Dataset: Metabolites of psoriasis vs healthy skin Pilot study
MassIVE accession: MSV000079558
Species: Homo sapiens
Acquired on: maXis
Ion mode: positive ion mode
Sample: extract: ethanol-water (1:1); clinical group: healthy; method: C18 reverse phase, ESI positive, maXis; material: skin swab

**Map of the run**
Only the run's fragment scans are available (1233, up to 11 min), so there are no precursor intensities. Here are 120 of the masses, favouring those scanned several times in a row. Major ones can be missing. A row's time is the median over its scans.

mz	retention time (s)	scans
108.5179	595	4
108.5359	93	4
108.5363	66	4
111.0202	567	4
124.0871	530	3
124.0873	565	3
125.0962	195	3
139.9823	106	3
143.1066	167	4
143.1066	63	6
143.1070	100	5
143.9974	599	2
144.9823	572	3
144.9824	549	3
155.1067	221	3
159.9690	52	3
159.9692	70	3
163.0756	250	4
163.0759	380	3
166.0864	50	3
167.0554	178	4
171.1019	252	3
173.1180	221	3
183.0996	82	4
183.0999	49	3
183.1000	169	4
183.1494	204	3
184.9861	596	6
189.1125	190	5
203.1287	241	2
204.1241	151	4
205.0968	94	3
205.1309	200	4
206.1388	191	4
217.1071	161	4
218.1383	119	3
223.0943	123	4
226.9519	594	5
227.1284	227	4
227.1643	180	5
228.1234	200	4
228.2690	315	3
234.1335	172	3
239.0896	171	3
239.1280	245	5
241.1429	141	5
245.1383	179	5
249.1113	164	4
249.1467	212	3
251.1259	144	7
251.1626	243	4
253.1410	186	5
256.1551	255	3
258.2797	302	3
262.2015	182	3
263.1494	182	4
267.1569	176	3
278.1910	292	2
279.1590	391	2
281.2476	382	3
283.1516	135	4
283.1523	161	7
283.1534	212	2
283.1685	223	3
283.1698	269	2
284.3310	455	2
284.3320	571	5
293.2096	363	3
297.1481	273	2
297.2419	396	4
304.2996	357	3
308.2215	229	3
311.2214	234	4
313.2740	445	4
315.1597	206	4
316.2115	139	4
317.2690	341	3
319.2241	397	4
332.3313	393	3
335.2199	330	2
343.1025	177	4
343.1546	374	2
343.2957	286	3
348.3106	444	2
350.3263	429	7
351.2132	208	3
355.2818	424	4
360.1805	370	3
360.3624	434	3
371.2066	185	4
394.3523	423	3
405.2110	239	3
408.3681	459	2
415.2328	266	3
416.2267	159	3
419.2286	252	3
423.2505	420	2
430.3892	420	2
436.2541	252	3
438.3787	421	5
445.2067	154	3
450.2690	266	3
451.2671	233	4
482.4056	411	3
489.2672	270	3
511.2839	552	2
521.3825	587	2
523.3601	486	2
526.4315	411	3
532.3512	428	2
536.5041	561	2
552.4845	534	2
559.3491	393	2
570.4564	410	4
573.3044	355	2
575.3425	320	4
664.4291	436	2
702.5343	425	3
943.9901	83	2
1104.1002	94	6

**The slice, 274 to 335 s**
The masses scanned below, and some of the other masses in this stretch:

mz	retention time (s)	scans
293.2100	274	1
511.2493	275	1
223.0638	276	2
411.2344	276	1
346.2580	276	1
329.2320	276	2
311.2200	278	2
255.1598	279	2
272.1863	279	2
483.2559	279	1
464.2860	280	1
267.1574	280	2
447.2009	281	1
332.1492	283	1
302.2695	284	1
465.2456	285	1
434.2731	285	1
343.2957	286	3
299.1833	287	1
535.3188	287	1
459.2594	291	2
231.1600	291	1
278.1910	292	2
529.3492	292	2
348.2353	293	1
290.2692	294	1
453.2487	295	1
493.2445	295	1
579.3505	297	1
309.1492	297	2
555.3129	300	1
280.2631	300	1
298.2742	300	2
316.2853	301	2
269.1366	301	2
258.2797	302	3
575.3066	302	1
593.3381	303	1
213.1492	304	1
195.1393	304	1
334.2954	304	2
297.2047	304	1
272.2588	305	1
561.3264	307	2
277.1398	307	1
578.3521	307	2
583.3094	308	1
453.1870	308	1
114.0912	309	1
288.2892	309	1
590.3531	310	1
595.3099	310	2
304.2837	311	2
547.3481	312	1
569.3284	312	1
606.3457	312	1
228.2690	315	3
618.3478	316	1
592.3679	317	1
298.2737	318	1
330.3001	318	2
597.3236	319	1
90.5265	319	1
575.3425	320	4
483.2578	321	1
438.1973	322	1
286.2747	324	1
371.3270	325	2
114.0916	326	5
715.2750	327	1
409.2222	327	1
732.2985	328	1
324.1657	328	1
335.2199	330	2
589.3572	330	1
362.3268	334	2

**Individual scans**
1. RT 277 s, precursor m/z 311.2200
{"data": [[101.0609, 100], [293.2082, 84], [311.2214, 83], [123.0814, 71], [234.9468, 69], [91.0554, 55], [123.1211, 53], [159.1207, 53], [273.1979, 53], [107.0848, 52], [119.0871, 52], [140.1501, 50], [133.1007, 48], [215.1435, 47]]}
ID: Losses from the precursor: H2O to 293.2082. Small ions: 133.1007 C10H13+.

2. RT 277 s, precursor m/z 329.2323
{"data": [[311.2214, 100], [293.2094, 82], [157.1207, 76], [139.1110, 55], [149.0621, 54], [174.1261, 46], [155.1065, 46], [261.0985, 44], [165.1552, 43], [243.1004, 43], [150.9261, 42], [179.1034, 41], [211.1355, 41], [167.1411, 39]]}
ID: Ion formula probably C18H33O5+. Some main peaks are unassigned, so the spectrum may be mixed.

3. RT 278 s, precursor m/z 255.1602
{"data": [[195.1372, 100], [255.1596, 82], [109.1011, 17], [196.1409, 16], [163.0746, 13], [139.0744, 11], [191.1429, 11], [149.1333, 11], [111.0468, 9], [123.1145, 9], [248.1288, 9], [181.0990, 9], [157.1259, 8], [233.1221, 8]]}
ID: Ion formula probably C14H23O4+. A better scan would help confirm this. (p = 0.77).
Peaks:
m/z 109.1011 C8H13+
m/z 139.0744 C8H11O2+
m/z 149.1333 C11H17+
m/z 191.1429 C13H19O+
m/z 195.1372 C12H19O2+
m/z 255.1596 precursor

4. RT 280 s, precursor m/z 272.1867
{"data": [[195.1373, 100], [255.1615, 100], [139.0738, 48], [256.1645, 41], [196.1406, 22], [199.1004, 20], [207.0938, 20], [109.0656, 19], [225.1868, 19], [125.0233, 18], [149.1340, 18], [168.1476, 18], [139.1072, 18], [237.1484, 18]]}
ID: Ion formula probably C14H26NO4+. A better scan would help confirm this.

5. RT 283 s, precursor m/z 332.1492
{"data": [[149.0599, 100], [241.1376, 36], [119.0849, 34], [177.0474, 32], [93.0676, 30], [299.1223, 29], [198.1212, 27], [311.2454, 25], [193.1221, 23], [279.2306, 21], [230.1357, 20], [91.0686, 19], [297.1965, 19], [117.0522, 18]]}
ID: Ion formula probably C18H22NO5+. Some main peaks are unassigned, so the spectrum may be mixed.

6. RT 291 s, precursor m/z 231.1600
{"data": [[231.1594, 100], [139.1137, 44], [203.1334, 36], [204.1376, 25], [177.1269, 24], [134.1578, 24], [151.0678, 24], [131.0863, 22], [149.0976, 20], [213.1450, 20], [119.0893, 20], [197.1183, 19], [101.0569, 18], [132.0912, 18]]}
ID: Ion formula C12H23O4+; adduct and structure open. A better scan would help confirm this. Some main peaks are unassigned, so the spectrum may be mixed.

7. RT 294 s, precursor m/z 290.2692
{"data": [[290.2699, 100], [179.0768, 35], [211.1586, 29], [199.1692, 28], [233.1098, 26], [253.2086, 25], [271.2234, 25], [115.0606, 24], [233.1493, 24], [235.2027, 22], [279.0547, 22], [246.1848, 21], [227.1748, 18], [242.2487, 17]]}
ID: Ion formula probably C16H36NO3+. Another ion of the same compound would help confirm this. Some main peaks are unassigned, so the spectrum may be mixed.

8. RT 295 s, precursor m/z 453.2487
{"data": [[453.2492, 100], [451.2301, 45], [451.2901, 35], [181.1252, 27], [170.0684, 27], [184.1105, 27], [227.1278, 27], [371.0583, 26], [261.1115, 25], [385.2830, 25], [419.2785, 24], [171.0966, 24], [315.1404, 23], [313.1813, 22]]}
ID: Ion formula probably C24H37O8+. Some main peaks are unassigned, so the spectrum may be mixed.

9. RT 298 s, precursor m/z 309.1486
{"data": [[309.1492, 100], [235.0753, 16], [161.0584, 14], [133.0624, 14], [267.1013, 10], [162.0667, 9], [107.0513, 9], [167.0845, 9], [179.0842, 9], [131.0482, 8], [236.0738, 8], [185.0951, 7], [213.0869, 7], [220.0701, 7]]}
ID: Ion formula probably C20H21O3+.

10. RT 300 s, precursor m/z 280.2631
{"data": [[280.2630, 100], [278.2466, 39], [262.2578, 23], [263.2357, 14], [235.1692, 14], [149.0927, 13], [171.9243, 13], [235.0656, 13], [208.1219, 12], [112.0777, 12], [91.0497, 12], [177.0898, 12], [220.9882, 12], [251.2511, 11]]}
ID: Ion formula probably C18H34NO+. A better scan would help confirm this.

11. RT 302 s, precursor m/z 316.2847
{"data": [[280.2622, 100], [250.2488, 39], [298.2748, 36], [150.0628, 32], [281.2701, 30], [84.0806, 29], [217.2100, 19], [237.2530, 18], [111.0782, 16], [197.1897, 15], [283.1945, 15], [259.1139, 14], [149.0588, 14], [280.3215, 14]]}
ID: Ion formula C18H38NO3+; adduct and structure open. Some main peaks are unassigned, so the spectrum may be mixed.

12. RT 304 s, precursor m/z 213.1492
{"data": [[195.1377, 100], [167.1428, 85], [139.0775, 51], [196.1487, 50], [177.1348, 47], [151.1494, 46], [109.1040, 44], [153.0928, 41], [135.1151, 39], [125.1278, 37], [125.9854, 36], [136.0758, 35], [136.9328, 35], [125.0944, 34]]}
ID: Likely formula C12H20O3 ([M+H]+, ion C12H21O3+). Some main peaks are unassigned, so the spectrum may be mixed.

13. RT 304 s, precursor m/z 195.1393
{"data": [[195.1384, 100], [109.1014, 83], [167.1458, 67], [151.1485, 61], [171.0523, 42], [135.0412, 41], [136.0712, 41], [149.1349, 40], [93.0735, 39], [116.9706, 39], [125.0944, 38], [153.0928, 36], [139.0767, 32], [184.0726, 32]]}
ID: Elutes with scan 12, and the two masses fit one molecule, C12H20O3, as [M+H]+ there and [M+H-H2O]+ here. Without that clue: Losses from the precursor: C3H6 to 153.0928, CO2 to 151.1485, C4H8 to 139.0767. Small ions: 151.1485 C11H19+, 109.1014 C8H13+.

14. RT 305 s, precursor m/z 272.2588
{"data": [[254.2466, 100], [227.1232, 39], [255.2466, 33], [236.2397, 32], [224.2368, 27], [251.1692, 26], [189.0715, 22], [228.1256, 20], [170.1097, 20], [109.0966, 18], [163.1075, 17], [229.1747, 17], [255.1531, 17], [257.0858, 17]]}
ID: Ion formula C16H34NO2+; adduct and structure open. Some main peaks are unassigned, so the spectrum may be mixed.

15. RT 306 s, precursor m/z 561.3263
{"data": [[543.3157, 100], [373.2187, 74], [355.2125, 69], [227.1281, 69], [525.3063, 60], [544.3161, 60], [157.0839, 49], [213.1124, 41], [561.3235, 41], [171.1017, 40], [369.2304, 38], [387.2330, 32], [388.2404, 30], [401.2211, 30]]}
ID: Ion formula C28H49O11+; adduct and structure open. A better scan would help confirm this.

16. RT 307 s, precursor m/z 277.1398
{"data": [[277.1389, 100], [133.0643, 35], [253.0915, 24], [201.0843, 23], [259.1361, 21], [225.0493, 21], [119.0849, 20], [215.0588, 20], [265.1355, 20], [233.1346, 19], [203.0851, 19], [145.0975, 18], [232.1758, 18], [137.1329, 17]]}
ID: Losses from the precursor: C5H8O4 to 145.0975. Small ions: 145.0975 C6H13N2O2+, 137.1329 C10H17+, 119.0849 C9H11+.

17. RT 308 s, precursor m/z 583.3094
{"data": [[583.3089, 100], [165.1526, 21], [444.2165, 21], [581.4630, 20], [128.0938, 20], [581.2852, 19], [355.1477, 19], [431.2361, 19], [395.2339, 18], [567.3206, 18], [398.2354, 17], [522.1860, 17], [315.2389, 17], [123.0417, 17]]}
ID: Ion formula probably C28H48NaO11+. Another ion of the same compound would help confirm this.

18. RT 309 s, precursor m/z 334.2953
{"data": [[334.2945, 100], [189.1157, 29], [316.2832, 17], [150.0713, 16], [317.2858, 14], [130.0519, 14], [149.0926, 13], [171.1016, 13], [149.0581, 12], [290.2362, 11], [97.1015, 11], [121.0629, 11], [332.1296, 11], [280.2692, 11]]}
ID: Ion formula probably C18H40NO4+. A better scan would help confirm this.

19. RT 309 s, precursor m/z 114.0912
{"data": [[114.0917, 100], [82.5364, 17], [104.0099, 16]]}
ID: Ion formula probably C6H12NO+. A better scan would help confirm this.

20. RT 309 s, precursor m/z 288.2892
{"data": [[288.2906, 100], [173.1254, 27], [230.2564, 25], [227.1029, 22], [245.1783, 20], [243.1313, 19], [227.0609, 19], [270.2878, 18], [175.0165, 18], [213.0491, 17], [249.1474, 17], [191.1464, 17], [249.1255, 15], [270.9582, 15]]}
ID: Ion formula C17H38NO2+; adduct and structure open. A better scan would help confirm this. Some main peaks are unassigned, so the spectrum may be mixed.

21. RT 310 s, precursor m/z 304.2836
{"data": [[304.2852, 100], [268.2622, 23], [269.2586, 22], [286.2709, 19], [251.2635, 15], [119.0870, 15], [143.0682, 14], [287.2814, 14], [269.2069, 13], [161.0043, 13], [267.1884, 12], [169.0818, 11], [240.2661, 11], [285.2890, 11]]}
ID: Ion formula C17H38NO3+; adduct and structure open. A better scan would help confirm this.

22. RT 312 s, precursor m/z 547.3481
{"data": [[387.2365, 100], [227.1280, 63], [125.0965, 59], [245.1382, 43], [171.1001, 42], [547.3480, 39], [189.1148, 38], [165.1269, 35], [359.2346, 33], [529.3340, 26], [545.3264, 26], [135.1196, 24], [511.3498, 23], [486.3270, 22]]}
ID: Small ions: 125.0965 C8H13O+.

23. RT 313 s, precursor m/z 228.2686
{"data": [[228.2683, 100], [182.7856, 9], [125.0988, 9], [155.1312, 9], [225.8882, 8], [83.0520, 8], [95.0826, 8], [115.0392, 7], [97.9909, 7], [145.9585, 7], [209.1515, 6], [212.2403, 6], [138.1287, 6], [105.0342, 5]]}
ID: Ion formula probably C15H34N+. A better scan would help confirm this.

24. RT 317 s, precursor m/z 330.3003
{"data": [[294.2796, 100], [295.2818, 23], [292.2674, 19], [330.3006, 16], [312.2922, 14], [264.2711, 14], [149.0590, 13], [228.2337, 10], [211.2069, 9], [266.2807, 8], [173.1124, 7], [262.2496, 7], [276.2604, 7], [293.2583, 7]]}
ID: Ion formula C19H40NO3+; adduct and structure open. (p = 0.94).
Peaks:
m/z 294.2796 C19H36NO+

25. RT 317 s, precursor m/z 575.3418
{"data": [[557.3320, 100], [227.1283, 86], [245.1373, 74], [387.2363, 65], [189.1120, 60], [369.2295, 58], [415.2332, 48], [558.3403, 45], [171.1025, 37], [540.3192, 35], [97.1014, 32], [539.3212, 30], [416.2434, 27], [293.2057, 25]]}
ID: Likely formula C29H50O11 ([M+H]+, ion C29H51O11+). (p = 0.91).
Peaks:
m/z 97.1014 C7H13+
m/z 171.1025 C9H15O3+
m/z 189.1120 C9H17O4+
m/z 227.1283 C12H19O4+
m/z 245.1373 C12H21O5+
m/z 387.2363 C20H35O7+
m/z 415.2332 C21H35O8+
m/z 539.3212 C29H47O9+
m/z 557.3320 C29H49O10+
m/z 558.3403 C29H50O10+•

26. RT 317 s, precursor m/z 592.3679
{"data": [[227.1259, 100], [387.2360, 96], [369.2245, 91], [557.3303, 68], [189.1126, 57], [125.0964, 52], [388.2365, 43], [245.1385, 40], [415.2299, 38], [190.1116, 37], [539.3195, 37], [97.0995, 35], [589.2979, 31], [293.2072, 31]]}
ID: Comes out with scan 25, and together they fit one molecule, C29H50O11, as [M+H]+ there and [M+NH4]+ here. That would make the ion C29H54NO11+.

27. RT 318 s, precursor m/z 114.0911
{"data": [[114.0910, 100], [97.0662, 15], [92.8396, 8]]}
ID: Ion formula probably C6H12NO+. A better scan would help confirm this.

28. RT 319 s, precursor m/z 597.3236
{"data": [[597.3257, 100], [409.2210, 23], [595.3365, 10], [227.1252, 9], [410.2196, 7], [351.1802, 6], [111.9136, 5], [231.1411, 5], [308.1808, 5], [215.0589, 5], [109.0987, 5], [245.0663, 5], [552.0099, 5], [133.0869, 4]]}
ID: Appears at about the same time as scan 25, and the two masses fit one molecule, C29H50O11, as [M+H]+ there and [M+Na]+ here. The ion is then C29H50NaO11+.

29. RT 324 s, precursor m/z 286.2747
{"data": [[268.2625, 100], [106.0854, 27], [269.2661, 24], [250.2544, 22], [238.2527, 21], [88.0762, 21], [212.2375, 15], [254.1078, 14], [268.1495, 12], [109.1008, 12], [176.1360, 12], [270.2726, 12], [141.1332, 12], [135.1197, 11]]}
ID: Ion formula C17H36NO2+; adduct and structure open. (p = 1.00).
Peaks:
m/z 88.0762 C4H10NO+
m/z 106.0854 C4H12NO2+
m/z 109.1008 C8H13+
m/z 212.2375 C14H30N+
m/z 238.2527 C16H32N+
m/z 268.2625 C17H34NO+

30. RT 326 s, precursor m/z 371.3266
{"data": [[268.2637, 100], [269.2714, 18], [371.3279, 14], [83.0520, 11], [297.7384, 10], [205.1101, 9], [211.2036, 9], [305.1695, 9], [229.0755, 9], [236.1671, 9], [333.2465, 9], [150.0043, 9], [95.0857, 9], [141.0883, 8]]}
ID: Ion formula probably C21H43N2O3+. (p = 0.67).
Peaks:
m/z 95.0857 C7H11+
m/z 268.2637 C17H34NO+
m/z 371.3279 precursor

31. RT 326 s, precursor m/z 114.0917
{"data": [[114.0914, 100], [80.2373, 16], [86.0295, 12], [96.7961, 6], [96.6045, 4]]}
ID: Ion formula probably C6H12NO+. A better scan would help confirm this.

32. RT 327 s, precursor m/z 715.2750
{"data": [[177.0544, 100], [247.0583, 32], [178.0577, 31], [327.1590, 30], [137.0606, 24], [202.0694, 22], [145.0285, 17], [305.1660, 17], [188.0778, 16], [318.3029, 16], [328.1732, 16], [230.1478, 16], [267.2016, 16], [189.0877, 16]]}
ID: Ion formula C40H43O12+; adduct and structure open. A better scan would help confirm this.

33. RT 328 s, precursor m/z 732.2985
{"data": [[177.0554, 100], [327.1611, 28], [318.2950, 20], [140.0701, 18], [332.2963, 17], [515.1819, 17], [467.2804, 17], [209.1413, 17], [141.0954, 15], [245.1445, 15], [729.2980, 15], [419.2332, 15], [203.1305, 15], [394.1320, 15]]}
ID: Ion C37H43FN7O6S+; neutral C37H42FN7O6S, RDBE 20; structure open.
Peaks:
m/z 140.0701 C7H10NO2+
m/z 203.1305 C8H16FN4O+
m/z 209.1413 C7H18FN4O2+
m/z 245.1445 C15H18FN2+

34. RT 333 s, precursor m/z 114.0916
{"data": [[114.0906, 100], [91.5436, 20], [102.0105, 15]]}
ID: Ion formula C6H12NO+; adduct and structure open. A better scan would help confirm this.

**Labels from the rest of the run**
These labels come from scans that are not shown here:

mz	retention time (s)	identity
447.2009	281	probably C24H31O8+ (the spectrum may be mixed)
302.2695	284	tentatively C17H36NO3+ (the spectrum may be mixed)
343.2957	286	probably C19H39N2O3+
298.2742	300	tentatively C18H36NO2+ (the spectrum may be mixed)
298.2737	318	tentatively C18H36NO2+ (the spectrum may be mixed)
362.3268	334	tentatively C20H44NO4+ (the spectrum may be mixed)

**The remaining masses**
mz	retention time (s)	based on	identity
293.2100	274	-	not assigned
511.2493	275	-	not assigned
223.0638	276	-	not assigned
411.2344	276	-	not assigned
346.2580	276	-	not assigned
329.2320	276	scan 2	tentatively C18H33O5+ (the spectrum may be mixed)
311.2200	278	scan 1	not assigned
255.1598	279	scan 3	tentatively C14H23O4+
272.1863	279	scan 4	tentatively C14H26NO4+
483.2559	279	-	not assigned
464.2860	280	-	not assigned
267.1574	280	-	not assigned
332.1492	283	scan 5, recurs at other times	tentatively C18H22NO5+ (the spectrum may be mixed) (perhaps background, or a peak's tail)
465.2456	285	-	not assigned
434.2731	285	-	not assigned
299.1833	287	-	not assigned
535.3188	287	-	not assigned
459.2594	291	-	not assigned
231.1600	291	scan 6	probably C12H23O4+ (the spectrum may be mixed)
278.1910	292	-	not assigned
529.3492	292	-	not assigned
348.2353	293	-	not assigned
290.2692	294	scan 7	tentatively C16H36NO3+ (the spectrum may be mixed)
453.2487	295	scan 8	tentatively C24H37O8+ (the spectrum may be mixed)
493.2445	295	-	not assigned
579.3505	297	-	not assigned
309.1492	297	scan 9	tentatively C20H21O3+
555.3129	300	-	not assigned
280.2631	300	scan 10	tentatively C18H34NO+
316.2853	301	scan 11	probably C18H38NO3+ (the spectrum may be mixed)
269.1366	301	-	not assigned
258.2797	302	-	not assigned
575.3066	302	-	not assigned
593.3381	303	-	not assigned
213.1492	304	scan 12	probably C12H20O3 [M+H]+ (the spectrum may be mixed)
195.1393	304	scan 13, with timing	probably [M+H-H2O]+ of the molecule that gives 213.1492 (C12H20O3)
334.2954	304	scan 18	tentatively C18H40NO4+
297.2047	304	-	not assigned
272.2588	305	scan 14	probably C16H34NO2+ (the spectrum may be mixed)
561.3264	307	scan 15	probably C28H49O11+
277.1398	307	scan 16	not assigned
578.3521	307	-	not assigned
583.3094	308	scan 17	tentatively C28H48NaO11+
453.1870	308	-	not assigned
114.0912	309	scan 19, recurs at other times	tentatively C6H12NO+ (perhaps background, or a peak's tail)
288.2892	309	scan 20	probably C17H38NO2+ (the spectrum may be mixed)
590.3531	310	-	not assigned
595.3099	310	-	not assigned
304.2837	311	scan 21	probably C17H38NO3+
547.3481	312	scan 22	not assigned
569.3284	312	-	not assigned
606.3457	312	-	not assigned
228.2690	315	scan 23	tentatively C15H34N+
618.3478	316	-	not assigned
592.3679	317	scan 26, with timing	probably [M+NH4]+ of the molecule that gives 575.3425 (C29H50O11)
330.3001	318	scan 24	C19H40NO3+
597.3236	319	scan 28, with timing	probably [M+Na]+ of the molecule that gives 575.3425 (C29H50O11)
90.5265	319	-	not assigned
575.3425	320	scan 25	probably C29H50O11 [M+H]+
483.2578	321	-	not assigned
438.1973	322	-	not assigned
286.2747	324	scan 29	C17H36NO2+
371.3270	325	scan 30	tentatively C21H43N2O3+
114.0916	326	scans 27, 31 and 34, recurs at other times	tentatively C6H12NO+ (perhaps background, or a peak's tail)
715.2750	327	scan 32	probably C40H43O12+
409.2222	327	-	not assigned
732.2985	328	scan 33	C37H43FN7O6S+
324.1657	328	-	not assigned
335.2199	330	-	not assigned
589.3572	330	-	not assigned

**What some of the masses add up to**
- At 304 s, 2 masses probably come from one molecule, C12H20O3: 213.1492 [M+H]+ and 195.1393 [M+H-H2O]+.
- At 320 s, 3 masses probably come from one molecule, C29H50O11: 575.3425 [M+H]+, 597.3236 [M+Na]+ and 592.3679 [M+NH4]+.